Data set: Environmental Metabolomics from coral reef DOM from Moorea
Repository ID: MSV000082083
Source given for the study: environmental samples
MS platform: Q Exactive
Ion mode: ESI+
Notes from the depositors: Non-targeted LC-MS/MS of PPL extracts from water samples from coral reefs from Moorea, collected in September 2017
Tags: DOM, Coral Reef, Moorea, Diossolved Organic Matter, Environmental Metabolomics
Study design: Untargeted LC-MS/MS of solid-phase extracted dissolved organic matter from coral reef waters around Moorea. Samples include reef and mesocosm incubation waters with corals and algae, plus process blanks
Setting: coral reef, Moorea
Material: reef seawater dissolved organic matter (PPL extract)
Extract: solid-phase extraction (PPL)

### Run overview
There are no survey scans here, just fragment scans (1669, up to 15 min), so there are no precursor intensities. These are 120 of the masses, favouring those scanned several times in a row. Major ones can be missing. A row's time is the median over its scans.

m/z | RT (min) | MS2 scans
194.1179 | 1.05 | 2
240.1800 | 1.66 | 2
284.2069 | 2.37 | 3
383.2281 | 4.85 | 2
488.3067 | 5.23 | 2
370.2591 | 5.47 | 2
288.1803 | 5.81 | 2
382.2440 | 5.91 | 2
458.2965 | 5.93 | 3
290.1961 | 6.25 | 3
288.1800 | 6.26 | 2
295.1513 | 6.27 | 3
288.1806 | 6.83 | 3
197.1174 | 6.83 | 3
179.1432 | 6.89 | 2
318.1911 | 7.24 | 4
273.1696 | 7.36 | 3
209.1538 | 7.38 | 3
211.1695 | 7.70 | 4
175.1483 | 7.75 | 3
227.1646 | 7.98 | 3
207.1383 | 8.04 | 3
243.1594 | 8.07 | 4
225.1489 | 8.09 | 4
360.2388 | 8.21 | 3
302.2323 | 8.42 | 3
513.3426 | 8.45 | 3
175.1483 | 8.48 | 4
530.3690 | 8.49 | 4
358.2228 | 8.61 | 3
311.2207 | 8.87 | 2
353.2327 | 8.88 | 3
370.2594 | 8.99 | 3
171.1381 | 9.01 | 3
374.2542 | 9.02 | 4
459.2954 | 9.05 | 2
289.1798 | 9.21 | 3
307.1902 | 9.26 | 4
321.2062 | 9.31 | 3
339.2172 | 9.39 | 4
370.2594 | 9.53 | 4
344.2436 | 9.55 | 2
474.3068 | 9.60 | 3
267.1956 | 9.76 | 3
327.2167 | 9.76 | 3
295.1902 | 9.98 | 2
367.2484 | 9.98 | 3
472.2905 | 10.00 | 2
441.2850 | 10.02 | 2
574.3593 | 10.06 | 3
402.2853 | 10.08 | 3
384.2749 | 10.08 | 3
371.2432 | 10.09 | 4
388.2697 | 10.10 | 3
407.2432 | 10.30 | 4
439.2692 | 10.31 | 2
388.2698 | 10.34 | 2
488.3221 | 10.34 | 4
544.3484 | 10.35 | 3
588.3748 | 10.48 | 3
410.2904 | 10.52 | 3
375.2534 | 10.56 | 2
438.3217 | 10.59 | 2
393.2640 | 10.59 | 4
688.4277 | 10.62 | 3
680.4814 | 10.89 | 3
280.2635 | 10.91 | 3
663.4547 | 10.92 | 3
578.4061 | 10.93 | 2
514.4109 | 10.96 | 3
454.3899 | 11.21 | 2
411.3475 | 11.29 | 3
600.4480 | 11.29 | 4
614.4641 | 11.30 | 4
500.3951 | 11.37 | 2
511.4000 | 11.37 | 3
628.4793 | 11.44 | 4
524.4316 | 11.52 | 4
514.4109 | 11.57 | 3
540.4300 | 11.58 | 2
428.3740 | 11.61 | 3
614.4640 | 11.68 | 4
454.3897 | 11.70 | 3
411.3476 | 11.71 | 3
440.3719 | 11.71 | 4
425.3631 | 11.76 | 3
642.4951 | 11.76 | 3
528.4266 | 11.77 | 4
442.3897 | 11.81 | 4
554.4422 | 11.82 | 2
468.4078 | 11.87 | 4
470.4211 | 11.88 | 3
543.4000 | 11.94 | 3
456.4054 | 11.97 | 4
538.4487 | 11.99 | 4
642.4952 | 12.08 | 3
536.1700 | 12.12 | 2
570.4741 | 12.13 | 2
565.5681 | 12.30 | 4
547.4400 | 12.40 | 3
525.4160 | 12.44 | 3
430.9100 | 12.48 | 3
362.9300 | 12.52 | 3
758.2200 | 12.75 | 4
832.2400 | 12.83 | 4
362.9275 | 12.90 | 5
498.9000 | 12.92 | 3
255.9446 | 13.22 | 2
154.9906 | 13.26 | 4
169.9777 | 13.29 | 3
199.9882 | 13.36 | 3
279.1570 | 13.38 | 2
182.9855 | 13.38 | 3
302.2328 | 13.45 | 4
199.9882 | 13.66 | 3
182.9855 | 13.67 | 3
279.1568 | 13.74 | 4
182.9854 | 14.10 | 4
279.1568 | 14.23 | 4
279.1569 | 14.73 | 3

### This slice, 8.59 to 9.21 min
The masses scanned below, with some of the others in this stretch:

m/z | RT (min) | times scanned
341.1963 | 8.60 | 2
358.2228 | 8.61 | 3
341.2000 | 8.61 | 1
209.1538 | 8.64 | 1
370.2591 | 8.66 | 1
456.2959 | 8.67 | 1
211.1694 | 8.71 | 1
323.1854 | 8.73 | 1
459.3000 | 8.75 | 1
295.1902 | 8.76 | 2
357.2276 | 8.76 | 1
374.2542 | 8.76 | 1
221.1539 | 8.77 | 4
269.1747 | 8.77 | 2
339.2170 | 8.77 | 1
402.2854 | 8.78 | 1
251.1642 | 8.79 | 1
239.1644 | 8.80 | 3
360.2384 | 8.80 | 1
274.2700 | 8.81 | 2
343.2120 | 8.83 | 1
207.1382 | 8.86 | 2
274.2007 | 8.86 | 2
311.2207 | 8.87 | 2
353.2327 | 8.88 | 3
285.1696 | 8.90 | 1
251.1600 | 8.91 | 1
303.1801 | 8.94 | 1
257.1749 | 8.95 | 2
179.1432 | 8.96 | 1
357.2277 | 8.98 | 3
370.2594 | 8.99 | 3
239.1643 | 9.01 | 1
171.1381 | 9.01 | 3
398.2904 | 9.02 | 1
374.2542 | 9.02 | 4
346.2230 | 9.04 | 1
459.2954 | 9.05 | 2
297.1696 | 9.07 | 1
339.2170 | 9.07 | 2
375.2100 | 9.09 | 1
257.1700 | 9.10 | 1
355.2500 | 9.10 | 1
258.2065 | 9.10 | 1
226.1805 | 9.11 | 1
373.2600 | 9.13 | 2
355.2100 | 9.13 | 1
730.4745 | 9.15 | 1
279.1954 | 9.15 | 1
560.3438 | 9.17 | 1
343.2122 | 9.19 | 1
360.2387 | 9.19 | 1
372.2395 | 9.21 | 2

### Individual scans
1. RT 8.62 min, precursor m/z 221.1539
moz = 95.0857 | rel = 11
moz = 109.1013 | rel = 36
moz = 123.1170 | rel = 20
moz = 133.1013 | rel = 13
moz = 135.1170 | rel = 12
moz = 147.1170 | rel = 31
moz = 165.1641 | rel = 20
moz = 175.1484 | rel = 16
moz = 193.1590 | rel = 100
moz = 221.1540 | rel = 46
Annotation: Composition C14H21O2+; not identified further.
Annotated peaks: 221.1540 precursor; 193.1590 C13H21O+ loss of CO; 175.1484 C13H19+ loss of CH2O2; 165.1641 C12H21+ loss of C2O2; 147.1170 C11H15+ loss of C3H6O2; 133.1013 C10H13+ loss of C4H8O2; 109.1013 C8H13+ loss of C6H8O2; 95.0857 C7H11+ loss of C7H10O2

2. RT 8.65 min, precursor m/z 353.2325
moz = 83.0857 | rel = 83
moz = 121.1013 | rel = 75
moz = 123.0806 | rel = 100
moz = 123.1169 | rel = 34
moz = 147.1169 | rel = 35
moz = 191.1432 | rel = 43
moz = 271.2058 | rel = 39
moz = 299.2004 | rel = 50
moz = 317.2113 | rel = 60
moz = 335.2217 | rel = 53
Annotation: Composition C20H33O5+; not identified further.
Annotated peaks: 335.2217 C20H31O4+ loss of H2O; 317.2113 C20H29O3+ loss of 2 H2O; 299.2004 C20H27O2+ loss of 3 H2O; 271.2058 C19H27O+; 191.1432 C13H19O+ loss of C7H14O4; 147.1169 C11H15+; 123.0806 C8H11O+; 83.0857 C6H11+

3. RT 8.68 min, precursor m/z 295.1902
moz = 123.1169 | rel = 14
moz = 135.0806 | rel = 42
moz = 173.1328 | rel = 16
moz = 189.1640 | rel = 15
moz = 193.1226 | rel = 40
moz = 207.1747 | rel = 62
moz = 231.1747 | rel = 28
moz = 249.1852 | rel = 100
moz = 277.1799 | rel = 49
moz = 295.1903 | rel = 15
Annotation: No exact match. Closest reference: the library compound, CC(C(=O)O)=C1CCC2(C)CCC(=O)C(C)C2C1=O ([M+H]+ 265.1434), shifted by +30.0470 (+C2H6). That gives C17H26O4 ([M+H]+). Treat the relationship as a lead only.
Annotated peaks: 295.1903 precursor; 277.1799 C17H25O3+ loss of H2O; 249.1852 C16H25O2+ loss of CH2O2; 231.1747 C16H23O+ loss of CH2O2 + H2O; 207.1747 C14H23O+ loss of C3H4O3; 189.1640 C14H21+ loss of C3H6O4; 173.1328 C13H17+ loss of C4H10O4; 135.0806 C9H11O+ loss of C8H16O3

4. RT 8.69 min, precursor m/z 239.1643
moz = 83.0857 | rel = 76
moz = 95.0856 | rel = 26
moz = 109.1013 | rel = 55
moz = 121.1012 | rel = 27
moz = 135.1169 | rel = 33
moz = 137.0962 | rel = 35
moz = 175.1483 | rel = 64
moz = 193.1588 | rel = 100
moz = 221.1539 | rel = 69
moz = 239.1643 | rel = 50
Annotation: Composition C14H23O3+; not identified further.
Annotated peaks: 239.1643 precursor; 221.1539 C14H21O2+ loss of H2O; 193.1588 C13H21O+ loss of CH2O2; 175.1483 C13H19+ loss of CH2O2 + H2O; 137.0962 C9H13O+ loss of C5H10O2; 109.1013 C8H13+ loss of C6H10O3; 95.0856 C7H11+ loss of C7H12O3; 83.0857 C6H11+ loss of C8H12O3

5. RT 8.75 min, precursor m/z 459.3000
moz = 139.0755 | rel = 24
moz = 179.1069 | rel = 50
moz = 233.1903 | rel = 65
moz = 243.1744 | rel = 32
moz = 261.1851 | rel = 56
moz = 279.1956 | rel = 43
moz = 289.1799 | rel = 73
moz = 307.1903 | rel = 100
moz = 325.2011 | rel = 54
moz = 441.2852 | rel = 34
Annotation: Formula candidates: C23H44N2O5P+ 0.10.

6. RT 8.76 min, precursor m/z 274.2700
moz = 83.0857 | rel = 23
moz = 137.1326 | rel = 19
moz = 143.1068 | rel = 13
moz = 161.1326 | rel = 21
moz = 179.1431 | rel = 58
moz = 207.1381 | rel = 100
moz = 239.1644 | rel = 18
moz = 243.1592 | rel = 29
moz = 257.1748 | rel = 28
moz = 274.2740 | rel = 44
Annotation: Unknown.

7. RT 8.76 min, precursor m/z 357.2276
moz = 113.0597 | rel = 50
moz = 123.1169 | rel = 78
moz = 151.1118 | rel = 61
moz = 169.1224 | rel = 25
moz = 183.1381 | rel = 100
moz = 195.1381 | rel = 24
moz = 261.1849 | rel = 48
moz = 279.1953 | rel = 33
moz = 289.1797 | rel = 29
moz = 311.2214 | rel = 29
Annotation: C19H33O6+; most likely C19H32O6 as [M+H]+. No structure assigned.
Annotated peaks: 311.2214 C18H31O4+ loss of CH2O2; 289.1797 C18H25O3+; 279.1953 C17H27O3+ loss of C2H6O3; 261.1849 C17H25O2+; 195.1381 C12H19O2+ loss of C7H14O4; 183.1381 C11H19O2+ loss of C8H14O4; 169.1224 C10H17O2+ loss of C9H16O4; 113.0597 C6H9O2+

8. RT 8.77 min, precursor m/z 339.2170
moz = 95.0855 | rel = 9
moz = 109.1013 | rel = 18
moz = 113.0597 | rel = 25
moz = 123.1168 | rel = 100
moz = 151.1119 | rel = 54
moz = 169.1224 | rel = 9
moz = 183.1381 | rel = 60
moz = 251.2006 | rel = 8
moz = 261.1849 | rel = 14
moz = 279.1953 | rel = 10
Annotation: Composition C19H31O5+; not identified further.
Annotated peaks: 279.1953 C17H27O3+ loss of C2H4O2; 261.1849 C17H25O2+ loss of C2H6O3; 251.2006 C16H27O2+ loss of C3H4O3; 183.1381 C11H19O2+ loss of C8H12O3; 169.1224 C10H17O2+ loss of C9H14O3; 113.0597 C6H9O2+; 109.1013 C8H13+; 95.0855 C7H11+

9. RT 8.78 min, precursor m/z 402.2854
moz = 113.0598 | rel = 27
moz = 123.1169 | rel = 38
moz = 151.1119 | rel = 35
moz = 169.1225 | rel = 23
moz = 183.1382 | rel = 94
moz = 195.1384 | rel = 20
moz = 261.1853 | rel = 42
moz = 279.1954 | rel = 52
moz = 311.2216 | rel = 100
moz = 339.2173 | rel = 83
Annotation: C21H40NO6+; most likely C21H36O6 as [M+NH4]+. No structure assigned. Class: Fatty Acyls.
Annotated peaks: 339.2173 C19H31O5+; 311.2216 C18H31O4+ loss of C3H9NO2; 195.1384 C12H19O2+; 183.1382 C11H19O2+; 169.1225 C10H17O2+; 113.0598 C6H9O2+

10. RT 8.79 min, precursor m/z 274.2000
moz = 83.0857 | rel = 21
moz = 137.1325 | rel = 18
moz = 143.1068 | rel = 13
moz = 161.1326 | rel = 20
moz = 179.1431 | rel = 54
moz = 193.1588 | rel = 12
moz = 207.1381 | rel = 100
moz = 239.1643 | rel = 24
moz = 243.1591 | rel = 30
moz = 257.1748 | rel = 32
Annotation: Best ion formula, uncertain: C14H28NO4+.
Annotated peaks: 257.1748 C14H25O4+ loss of NH3; 243.1591 C13H23O4+ loss of CH5N; 239.1643 C14H23O3+ loss of H2O + NH3; 207.1381 C13H19O2+; 193.1588 C13H21O+; 179.1431 C12H19O+; 161.1326 C12H17+; 143.1068 C8H15O2+ loss of C6H13NO2; 137.1325 C10H17+ loss of C4H11NO4; 83.0857 C6H11+ loss of C8H17NO4

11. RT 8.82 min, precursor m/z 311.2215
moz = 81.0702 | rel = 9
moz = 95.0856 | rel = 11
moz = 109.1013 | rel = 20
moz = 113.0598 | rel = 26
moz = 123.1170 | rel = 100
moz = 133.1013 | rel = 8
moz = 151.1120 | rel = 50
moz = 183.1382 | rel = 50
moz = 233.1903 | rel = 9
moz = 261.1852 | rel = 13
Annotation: Best ion formula, uncertain: C18H31O4+.
Annotated peaks: 261.1852 C17H25O2+; 233.1903 C16H25O+ loss of C2H6O3; 183.1382 C11H19O2+ loss of C7H12O2; 133.1013 C10H13+ loss of C8H18O4; 113.0598 C6H9O2+ loss of C12H22O2; 109.1013 C8H13+; 95.0856 C7H11+; 81.0702 C6H9+

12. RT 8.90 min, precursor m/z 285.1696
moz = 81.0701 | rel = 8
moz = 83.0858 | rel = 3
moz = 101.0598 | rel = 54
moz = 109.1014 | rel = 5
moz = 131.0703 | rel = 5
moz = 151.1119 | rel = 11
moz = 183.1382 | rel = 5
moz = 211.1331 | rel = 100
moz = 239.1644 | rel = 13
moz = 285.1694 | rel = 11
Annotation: Composition C15H25O5+; not identified further.
Annotated peaks: 285.1694 precursor; 239.1644 C14H23O3+ loss of CH2O2; 211.1331 C12H19O3+ loss of C3H6O2; 183.1382 C11H19O2+ loss of C4H6O3; 131.0703 C6H11O3+ loss of C9H14O2; 109.1014 C8H13+ loss of C7H12O5; 101.0598 C5H9O2+ loss of C10H16O3; 81.0701 C6H9+

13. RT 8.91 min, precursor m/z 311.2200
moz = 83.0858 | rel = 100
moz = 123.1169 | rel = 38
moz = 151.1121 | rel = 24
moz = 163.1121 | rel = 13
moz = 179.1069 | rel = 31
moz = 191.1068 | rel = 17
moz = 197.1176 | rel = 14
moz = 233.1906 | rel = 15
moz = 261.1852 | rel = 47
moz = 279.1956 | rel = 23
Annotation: Small ions: 83.0858 C6H11+.

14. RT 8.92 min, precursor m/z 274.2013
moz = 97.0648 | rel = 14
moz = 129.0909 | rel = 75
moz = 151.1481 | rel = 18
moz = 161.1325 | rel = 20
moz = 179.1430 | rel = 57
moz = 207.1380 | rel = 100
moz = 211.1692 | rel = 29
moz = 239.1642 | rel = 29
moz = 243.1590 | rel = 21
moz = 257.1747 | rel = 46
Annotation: Best ion formula, uncertain: C14H28NO4+.
Annotated peaks: 257.1747 C14H25O4+ loss of NH3; 243.1590 C13H23O4+ loss of CH5N; 239.1642 C14H23O3+ loss of H2O + NH3; 211.1692 C13H23O2+ loss of CH5NO2; 207.1380 C13H19O2+; 179.1430 C12H19O+; 161.1325 C12H17+; 151.1481 C11H19+ loss of C3H9NO4; 129.0909 C7H13O2+ loss of C7H15NO2; 97.0648 C6H9O+ loss of C8H19NO3

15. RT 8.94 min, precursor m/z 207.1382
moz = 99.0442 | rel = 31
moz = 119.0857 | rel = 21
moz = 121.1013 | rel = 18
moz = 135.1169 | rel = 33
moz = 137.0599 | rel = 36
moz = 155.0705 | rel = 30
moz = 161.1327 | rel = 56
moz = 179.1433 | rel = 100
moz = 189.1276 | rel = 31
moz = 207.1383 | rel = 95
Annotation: Composition C13H19O2+; not identified further.
Annotated peaks: 207.1383 precursor; 189.1276 C13H17O+ loss of H2O; 179.1433 C12H19O+ loss of CO; 161.1327 C12H17+ loss of CH2O2; 137.0599 C8H9O2+ loss of C5H10; 119.0857 C9H11+ loss of C4H8O2; 99.0442 C5H7O2+ loss of C8H12

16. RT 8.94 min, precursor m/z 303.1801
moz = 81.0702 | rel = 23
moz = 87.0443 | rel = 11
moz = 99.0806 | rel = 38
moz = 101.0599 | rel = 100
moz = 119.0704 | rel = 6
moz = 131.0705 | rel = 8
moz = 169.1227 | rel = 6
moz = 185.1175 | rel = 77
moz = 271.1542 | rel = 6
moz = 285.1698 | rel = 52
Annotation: C15H27O6+; most likely C15H26O6 as [M+H]+. No structure assigned. Class: Carboxylic acids and derivatives.
Annotated peaks: 285.1698 C15H25O5+ loss of H2O; 271.1542 C14H23O5+ loss of CH4O; 185.1175 C10H17O3+ loss of C5H10O3; 169.1227 C10H17O2+ loss of C5H10O4; 131.0705 C6H11O3+ loss of C9H16O3; 119.0704 C5H11O3+ loss of C10H16O3; 101.0599 C5H9O2+; 99.0806 C6H11O+; 87.0443 C4H7O2+; 81.0702 C6H9+

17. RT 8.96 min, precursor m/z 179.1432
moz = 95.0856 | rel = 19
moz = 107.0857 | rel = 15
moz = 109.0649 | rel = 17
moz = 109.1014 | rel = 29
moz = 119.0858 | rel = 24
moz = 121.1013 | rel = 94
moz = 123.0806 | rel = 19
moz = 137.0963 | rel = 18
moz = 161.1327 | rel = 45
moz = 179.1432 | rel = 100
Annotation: Composition C12H19O+; not identified further.
Annotated peaks: 179.1432 precursor; 161.1327 C12H17+ loss of H2O; 137.0963 C9H13O+ loss of C3H6; 123.0806 C8H11O+ loss of C4H8; 119.0858 C9H11+ loss of C3H8O; 109.1014 C8H13+ loss of C4H6O; 109.0649 C7H9O+ loss of C5H10; 107.0857 C8H11+ loss of C4H8O; 95.0856 C7H11+ loss of C5H8O

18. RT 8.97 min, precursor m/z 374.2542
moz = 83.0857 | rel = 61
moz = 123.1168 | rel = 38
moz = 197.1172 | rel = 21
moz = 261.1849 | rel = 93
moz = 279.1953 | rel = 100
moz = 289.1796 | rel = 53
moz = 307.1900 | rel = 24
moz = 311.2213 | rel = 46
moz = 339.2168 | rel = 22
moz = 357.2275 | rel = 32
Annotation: C19H36NO6+; most likely C19H32O6 as [M+NH4]+. No structure assigned.
Annotated peaks: 357.2275 C19H33O6+ loss of NH3; 339.2168 C19H31O5+ loss of H2O + NH3; 311.2213 C18H31O4+ loss of CH5NO2; 307.1900 C18H27O4+; 289.1796 C18H25O3+; 279.1953 C17H27O3+; 261.1849 C17H25O2+; 197.1172 C11H17O3+ loss of C8H19NO3; 83.0857 C6H11+

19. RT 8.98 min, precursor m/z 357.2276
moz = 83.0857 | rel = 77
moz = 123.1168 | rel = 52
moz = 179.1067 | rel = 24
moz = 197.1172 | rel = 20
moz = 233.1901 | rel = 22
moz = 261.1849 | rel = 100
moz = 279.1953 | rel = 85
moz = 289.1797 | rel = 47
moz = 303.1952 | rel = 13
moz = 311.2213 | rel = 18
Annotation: Composition C19H33O6+; not identified further.
Annotated peaks: 311.2213 C18H31O4+ loss of CH2O2; 303.1952 C19H27O3+ loss of 3 H2O; 289.1797 C18H25O3+; 279.1953 C17H27O3+ loss of C2H6O3; 261.1849 C17H25O2+; 233.1901 C16H25O+ loss of C3H8O5; 197.1172 C11H17O3+ loss of C8H16O3; 179.1067 C11H15O2+ loss of C8H18O4; 83.0857 C6H11+

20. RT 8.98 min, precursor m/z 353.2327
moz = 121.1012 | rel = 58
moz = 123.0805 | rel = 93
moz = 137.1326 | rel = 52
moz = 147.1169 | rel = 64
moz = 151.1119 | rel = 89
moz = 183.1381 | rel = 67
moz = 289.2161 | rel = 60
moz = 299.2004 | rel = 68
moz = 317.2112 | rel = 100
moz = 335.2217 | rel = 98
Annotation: Composition C20H33O5+; not identified further.
Annotated peaks: 335.2217 C20H31O4+ loss of H2O; 317.2112 C20H29O3+ loss of 2 H2O; 299.2004 C20H27O2+ loss of 3 H2O; 289.2161 C19H29O2+ loss of CH2O2 + H2O; 183.1381 C11H19O2+ loss of C9H14O3; 147.1169 C11H15+; 137.1326 C10H17+; 123.0805 C8H11O+

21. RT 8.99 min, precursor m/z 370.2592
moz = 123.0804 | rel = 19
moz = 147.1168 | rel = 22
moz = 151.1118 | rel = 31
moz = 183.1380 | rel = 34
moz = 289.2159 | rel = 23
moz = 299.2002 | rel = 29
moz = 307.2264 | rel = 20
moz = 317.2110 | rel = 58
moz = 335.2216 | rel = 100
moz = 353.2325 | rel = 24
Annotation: Composition C20H36NO5+; not identified further.
Annotated peaks: 353.2325 C20H33O5+ loss of NH3; 335.2216 C20H31O4+ loss of H2O + NH3; 317.2110 C20H29O3+ loss of 2 H2O + NH3; 307.2264 C19H31O3+ loss of CH5NO2; 299.2002 C20H27O2+; 289.2159 C19H29O2+; 183.1380 C11H19O2+ loss of C9H17NO3; 147.1168 C11H15+; 123.0804 C8H11O+

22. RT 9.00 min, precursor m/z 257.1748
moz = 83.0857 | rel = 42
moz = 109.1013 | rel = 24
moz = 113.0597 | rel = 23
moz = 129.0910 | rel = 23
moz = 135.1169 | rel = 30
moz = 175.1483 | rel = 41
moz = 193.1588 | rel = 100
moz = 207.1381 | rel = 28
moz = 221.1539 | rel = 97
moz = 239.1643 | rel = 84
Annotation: C14H25O4+; most likely C14H24O4 as [M+H]+. No structure assigned. This scan alone may not settle the call.
Annotated peaks: 239.1643 C14H23O3+ loss of H2O; 221.1539 C14H21O2+ loss of 2 H2O; 207.1381 C13H19O2+; 193.1588 C13H21O+ loss of CH2O2 + H2O; 175.1483 C13H19+; 129.0910 C7H13O2+ loss of C7H12O2; 113.0597 C6H9O2+ loss of C8H16O2; 109.1013 C8H13+ loss of C6H12O4; 83.0857 C6H11+ loss of C8H14O4

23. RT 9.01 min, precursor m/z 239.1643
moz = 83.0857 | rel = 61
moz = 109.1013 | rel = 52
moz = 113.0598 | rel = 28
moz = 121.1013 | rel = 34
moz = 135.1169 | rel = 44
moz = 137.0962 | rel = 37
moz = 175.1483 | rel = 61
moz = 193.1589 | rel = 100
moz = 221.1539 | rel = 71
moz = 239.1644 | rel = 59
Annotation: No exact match. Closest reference: 5-hydroxyculmorin, CC1(C)C(O)CCC2(C)C3C(O)CC2(C)C(O)C31 ([M+H-H2O]+ 237.1849), shifted by +1.9793 (+O -CH2). That gives C14H23O3+. The formula is firmer than the structure.
Annotated peaks: 239.1644 precursor; 221.1539 C14H21O2+ loss of H2O; 193.1589 C13H21O+ loss of CH2O2; 175.1483 C13H19+ loss of CH2O2 + H2O; 137.0962 C9H13O+ loss of C5H10O2; 113.0598 C6H9O2+ loss of C8H14O; 109.1013 C8H13+ loss of C6H10O3; 83.0857 C6H11+ loss of C8H12O3

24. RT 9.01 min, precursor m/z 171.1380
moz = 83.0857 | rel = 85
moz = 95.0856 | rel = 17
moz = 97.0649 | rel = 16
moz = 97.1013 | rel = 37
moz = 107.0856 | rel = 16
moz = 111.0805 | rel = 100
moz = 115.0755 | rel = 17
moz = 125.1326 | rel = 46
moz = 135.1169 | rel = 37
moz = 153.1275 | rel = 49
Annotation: C10H19O2+; most likely C10H18O2 as [M+H]+. No structure assigned. Class: Lactones.
Annotated peaks: 153.1275 C10H17O+ loss of H2O; 125.1326 C9H17+ loss of CH2O2; 115.0755 C6H11O2+ loss of C4H8; 111.0805 C7H11O+ loss of C3H8O; 107.0856 C8H11+; 97.1013 C7H13+ loss of C3H6O2; 97.0649 C6H9O+ loss of C4H10O; 95.0856 C7H11+ loss of C3H8O2; 83.0857 C6H11+ loss of C4H8O2

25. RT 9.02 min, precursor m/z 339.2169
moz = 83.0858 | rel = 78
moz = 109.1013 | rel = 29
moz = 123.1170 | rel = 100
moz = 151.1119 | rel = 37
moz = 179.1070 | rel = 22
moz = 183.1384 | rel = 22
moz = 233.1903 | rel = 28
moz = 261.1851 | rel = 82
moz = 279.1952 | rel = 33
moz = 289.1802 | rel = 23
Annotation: Comes out with scan 18, and together they fit one molecule, C19H32O6, as [M+NH4]+ there and [M+H-H2O]+ here. So this ion is probably C19H31O5+.
Annotated peaks: 289.1802 C18H25O3+; 279.1952 C17H27O3+ loss of C2H4O2; 261.1851 C17H25O2+ loss of C2H6O3; 233.1903 C16H25O+ loss of C3H6O4; 183.1384 C11H19O2+ loss of C8H12O3; 179.1070 C11H15O2+ loss of C8H16O3; 109.1013 C8H13+; 83.0858 C6H11+

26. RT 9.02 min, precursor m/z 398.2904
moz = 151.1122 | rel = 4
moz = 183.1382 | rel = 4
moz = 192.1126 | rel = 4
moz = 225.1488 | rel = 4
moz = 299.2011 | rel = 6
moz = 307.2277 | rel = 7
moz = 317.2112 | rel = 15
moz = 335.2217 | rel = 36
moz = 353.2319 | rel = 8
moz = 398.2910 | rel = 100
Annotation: Best ion formula, uncertain: C22H40NO5+. This scan alone may not settle the call.
Annotated peaks: 398.2910 precursor; 353.2319 C20H33O5+ loss of C2H7N; 335.2217 C20H31O4+; 317.2112 C20H29O3+; 307.2277 C19H31O3+ loss of C3H9NO2; 299.2011 C20H27O2+; 225.1488 C13H21O3+ loss of C9H19NO2; 183.1382 C11H19O2+

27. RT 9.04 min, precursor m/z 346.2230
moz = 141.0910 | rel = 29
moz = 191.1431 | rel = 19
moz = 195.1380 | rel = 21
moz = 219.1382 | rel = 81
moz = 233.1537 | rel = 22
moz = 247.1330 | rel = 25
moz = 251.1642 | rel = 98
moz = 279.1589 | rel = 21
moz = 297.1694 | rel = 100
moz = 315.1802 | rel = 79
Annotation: Composition C17H32NO6+; not identified further.
Annotated peaks: 315.1802 C16H27O6+ loss of CH5N; 297.1694 C16H25O5+; 279.1589 C16H23O4+; 251.1642 C15H23O3+; 247.1330 C15H19O3+; 233.1537 C15H21O2+; 219.1382 C14H19O2+; 195.1380 C12H19O2+ loss of C5H13NO4; 141.0910 C8H13O2+

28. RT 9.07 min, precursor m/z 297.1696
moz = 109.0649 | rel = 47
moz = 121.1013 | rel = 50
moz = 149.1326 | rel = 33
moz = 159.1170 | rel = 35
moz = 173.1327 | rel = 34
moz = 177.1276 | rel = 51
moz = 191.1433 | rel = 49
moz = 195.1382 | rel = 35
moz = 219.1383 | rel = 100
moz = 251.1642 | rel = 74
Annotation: Composition C16H25O5+; not identified further.
Annotated peaks: 251.1642 C15H23O3+ loss of CH2O2; 219.1383 C14H19O2+ loss of C2H6O3; 195.1382 C12H19O2+ loss of C4H6O3; 191.1433 C13H19O+ loss of C3H6O4; 177.1276 C12H17O+ loss of C4H8O4; 173.1327 C13H17+ loss of C3H8O5; 159.1170 C12H15+ loss of C4H10O5; 149.1326 C11H17+ loss of C5H8O5; 109.0649 C7H9O+ loss of C9H16O4

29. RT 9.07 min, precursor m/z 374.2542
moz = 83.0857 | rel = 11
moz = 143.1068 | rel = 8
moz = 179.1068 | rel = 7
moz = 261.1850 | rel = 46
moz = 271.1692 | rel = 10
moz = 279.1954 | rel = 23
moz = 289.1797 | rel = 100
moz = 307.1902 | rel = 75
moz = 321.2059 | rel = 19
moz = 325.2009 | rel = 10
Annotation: Composition C19H36NO6+; not identified further.
Annotated peaks: 325.2009 C18H29O5+; 321.2059 C19H29O4+ loss of 2 H2O + NH3; 307.1902 C18H27O4+; 289.1797 C18H25O3+; 279.1954 C17H27O3+; 271.1692 C18H23O2+; 261.1850 C17H25O2+; 179.1068 C11H15O2+; 143.1068 C8H15O2+; 83.0857 C6H11+

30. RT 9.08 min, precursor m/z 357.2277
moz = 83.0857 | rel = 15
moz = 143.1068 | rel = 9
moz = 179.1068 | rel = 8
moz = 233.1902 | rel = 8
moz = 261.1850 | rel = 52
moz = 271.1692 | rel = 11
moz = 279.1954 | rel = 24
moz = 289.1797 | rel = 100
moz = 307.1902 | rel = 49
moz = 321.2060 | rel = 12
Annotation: C19H33O6+; most likely C19H32O6 as [M+H]+. No structure assigned.
Annotated peaks: 321.2060 C19H29O4+ loss of 2 H2O; 307.1902 C18H27O4+; 289.1797 C18H25O3+; 279.1954 C17H27O3+ loss of C2H6O3; 271.1692 C18H23O2+; 261.1850 C17H25O2+; 233.1902 C16H25O+ loss of C3H8O5; 179.1068 C11H15O2+ loss of C8H18O4; 143.1068 C8H15O2+; 83.0857 C6H11+

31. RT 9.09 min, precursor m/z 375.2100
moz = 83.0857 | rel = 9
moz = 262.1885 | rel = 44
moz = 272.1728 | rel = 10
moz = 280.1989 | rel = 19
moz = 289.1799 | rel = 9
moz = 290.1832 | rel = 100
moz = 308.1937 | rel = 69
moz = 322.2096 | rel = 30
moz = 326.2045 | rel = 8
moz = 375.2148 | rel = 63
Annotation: Small ions: 83.0857 C6H11+.

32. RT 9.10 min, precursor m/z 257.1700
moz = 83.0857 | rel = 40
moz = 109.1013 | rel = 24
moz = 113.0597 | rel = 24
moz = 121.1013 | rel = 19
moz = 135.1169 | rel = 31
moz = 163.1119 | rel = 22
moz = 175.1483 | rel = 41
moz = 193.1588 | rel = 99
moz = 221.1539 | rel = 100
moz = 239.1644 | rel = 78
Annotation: Small ions: 109.1013 C8H13+, 83.0857 C6H11+.

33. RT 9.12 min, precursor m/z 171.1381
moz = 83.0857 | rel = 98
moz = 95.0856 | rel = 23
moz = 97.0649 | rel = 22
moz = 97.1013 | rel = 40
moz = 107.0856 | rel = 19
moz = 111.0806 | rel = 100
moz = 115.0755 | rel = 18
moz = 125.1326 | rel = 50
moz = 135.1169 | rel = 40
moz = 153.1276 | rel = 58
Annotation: C10H19O2+; most likely C10H18O2 as [M+H]+. No structure assigned. Class: Lactones.
Annotated peaks: 153.1276 C10H17O+ loss of H2O; 125.1326 C9H17+ loss of CH2O2; 115.0755 C6H11O2+ loss of C4H8; 111.0806 C7H11O+ loss of C3H8O; 107.0856 C8H11+; 97.1013 C7H13+ loss of C3H6O2; 97.0649 C6H9O+ loss of C4H10O; 95.0856 C7H11+ loss of C3H8O2; 83.0857 C6H11+ loss of C4H8O2

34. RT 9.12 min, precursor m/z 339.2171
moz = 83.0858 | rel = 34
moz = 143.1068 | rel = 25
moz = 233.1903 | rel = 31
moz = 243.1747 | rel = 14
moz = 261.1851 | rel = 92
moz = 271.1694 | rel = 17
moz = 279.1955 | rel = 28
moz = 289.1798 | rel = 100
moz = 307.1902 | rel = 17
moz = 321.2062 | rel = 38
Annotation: Elutes with scan 18, and the two masses fit one molecule, C19H32O6, as [M+NH4]+ there and [M+H-H2O]+ here. That would make the ion C19H31O5+.
Annotated peaks: 321.2062 C19H29O4+ loss of H2O; 307.1902 C18H27O4+ loss of CH4O; 289.1798 C18H25O3+; 279.1955 C17H27O3+ loss of C2H4O2; 271.1694 C18H23O2+; 261.1851 C17H25O2+ loss of C2H6O3; 243.1747 C17H23O+; 233.1903 C16H25O+ loss of C3H6O4; 143.1068 C8H15O2+ loss of C11H16O3; 83.0858 C6H11+

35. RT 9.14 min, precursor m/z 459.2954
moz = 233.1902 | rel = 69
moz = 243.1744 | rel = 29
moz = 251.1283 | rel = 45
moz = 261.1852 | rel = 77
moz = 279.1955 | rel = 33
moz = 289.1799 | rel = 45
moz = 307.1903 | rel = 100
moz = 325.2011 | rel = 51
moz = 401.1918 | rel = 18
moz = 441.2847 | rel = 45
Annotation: Best ion formula, uncertain: C24H43O8+.
Annotated peaks: 441.2847 C24H41O7+ loss of H2O; 325.2011 C18H29O5+ loss of C6H14O3; 279.1955 C17H27O3+ loss of C7H16O5; 251.1283 C14H19O4+; 243.1744 C17H23O+; 233.1902 C16H25O+

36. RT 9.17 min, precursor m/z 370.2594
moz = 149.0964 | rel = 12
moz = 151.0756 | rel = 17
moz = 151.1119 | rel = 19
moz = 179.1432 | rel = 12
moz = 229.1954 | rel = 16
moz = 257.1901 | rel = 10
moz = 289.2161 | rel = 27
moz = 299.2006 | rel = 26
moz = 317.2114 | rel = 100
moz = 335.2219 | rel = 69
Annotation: Composition C20H36NO5+; not identified further.
Annotated peaks: 335.2219 C20H31O4+ loss of H2O + NH3; 317.2114 C20H29O3+ loss of 2 H2O + NH3; 299.2006 C20H27O2+; 289.2161 C19H29O2+; 257.1901 C18H25O+; 229.1954 C17H25+; 179.1432 C12H19O+ loss of C8H17NO4; 151.0756 C9H11O2+; 149.0964 C10H13O+

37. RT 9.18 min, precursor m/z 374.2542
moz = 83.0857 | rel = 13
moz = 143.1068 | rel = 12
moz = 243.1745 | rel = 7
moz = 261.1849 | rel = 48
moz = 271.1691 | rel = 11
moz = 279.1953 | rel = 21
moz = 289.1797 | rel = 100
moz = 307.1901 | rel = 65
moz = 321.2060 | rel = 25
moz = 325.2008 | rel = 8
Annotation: Composition C19H36NO6+; not identified further.
Annotated peaks: 325.2008 C18H29O5+; 321.2060 C19H29O4+ loss of 2 H2O + NH3; 307.1901 C18H27O4+; 289.1797 C18H25O3+; 279.1953 C17H27O3+; 271.1691 C18H23O2+; 261.1849 C17H25O2+; 243.1745 C17H23O+; 143.1068 C8H15O2+; 83.0857 C6H11+

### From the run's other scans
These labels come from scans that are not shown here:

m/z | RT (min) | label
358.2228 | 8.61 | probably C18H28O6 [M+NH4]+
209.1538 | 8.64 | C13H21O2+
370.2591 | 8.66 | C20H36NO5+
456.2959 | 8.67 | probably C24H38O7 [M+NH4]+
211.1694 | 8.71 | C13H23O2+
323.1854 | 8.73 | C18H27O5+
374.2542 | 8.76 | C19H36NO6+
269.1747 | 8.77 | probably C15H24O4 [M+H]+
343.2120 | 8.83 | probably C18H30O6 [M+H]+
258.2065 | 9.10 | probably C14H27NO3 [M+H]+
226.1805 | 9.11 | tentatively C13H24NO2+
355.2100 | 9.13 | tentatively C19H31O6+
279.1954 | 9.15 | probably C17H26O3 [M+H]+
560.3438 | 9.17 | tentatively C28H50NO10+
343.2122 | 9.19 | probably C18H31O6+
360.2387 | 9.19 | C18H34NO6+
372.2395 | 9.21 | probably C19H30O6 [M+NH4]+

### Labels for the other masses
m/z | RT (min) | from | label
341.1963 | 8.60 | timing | probably [M+H]+ of the molecule that gives 358.2228 (C18H28O6)
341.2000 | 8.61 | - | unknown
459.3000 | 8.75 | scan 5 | unknown
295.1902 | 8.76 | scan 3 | probably C17H26O4 [M+H]+
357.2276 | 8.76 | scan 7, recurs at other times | probably C19H32O6 [M+H]+ (perhaps background, or a peak's tail)
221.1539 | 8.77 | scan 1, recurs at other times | C14H21O2+ (perhaps background, or a peak's tail)
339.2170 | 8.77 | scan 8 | C19H31O5+
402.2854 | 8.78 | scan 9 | probably C21H36O6 [M+NH4]+
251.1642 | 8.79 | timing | probably [M+H-H2O]+ of the molecule that gives 269.1747 (C15H24O4)
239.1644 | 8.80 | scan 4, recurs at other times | C14H23O3+ (perhaps background, or a peak's tail)
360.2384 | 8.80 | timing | probably [M+NH4]+ of the molecule that gives 343.2120 (C18H30O6)
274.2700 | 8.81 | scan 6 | unknown
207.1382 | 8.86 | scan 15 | C13H19O2+
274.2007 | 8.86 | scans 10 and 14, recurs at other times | tentatively C14H28NO4+ (perhaps background, or a peak's tail)
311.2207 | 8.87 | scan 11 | tentatively C18H31O4+
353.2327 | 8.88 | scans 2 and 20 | C20H33O5+
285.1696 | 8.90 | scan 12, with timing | probably [M+H-H2O]+ of the molecule that gives 303.1801 (C15H26O6)
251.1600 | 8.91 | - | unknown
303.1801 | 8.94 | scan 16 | probably C15H26O6 [M+H]+
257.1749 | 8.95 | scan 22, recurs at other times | probably C14H24O4 [M+H]+ (perhaps background, or a peak's tail)
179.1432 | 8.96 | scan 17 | C12H19O+
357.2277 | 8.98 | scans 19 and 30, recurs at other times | probably C19H32O6 [M+H]+ (perhaps background, or a peak's tail)
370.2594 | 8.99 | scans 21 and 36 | C20H36NO5+
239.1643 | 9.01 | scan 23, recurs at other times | C14H23O3+ (perhaps background, or a peak's tail)
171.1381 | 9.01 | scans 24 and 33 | probably C10H18O2 [M+H]+
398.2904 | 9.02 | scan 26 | tentatively C22H40NO5+
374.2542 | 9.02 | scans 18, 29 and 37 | probably C19H32O6 [M+NH4]+
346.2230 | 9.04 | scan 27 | C17H32NO6+
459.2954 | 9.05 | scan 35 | tentatively C24H43O8+
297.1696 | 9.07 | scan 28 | C16H25O5+
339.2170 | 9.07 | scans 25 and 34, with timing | probably [M+H-H2O]+ of the molecule that gives 374.2542 (C19H32O6)
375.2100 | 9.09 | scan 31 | unknown
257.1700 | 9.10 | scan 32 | unknown
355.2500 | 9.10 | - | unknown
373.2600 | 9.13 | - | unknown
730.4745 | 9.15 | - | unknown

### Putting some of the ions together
- At 8.61 min, 2 masses probably come from one molecule, C18H28O6: 358.2228 [M+NH4]+ and 341.1963 [M+H]+.
- At 8.77 min, 2 masses probably come from one molecule, C15H24O4: 269.1747 [M+H]+ and 251.1642 [M+H-H2O]+.
- At 8.83 min, 2 masses probably come from one molecule, C18H30O6: 343.2120 [M+H]+ and 360.2384 [M+NH4]+.
- At 8.94 min, 2 masses probably come from one molecule, C15H26O6: 303.1801 [M+H]+ and 285.1696 [M+H-H2O]+.
- At 9.02 min, 2 masses probably come from one molecule, C19H32O6: 374.2542 [M+NH4]+ and 339.2170 [M+H-H2O]+.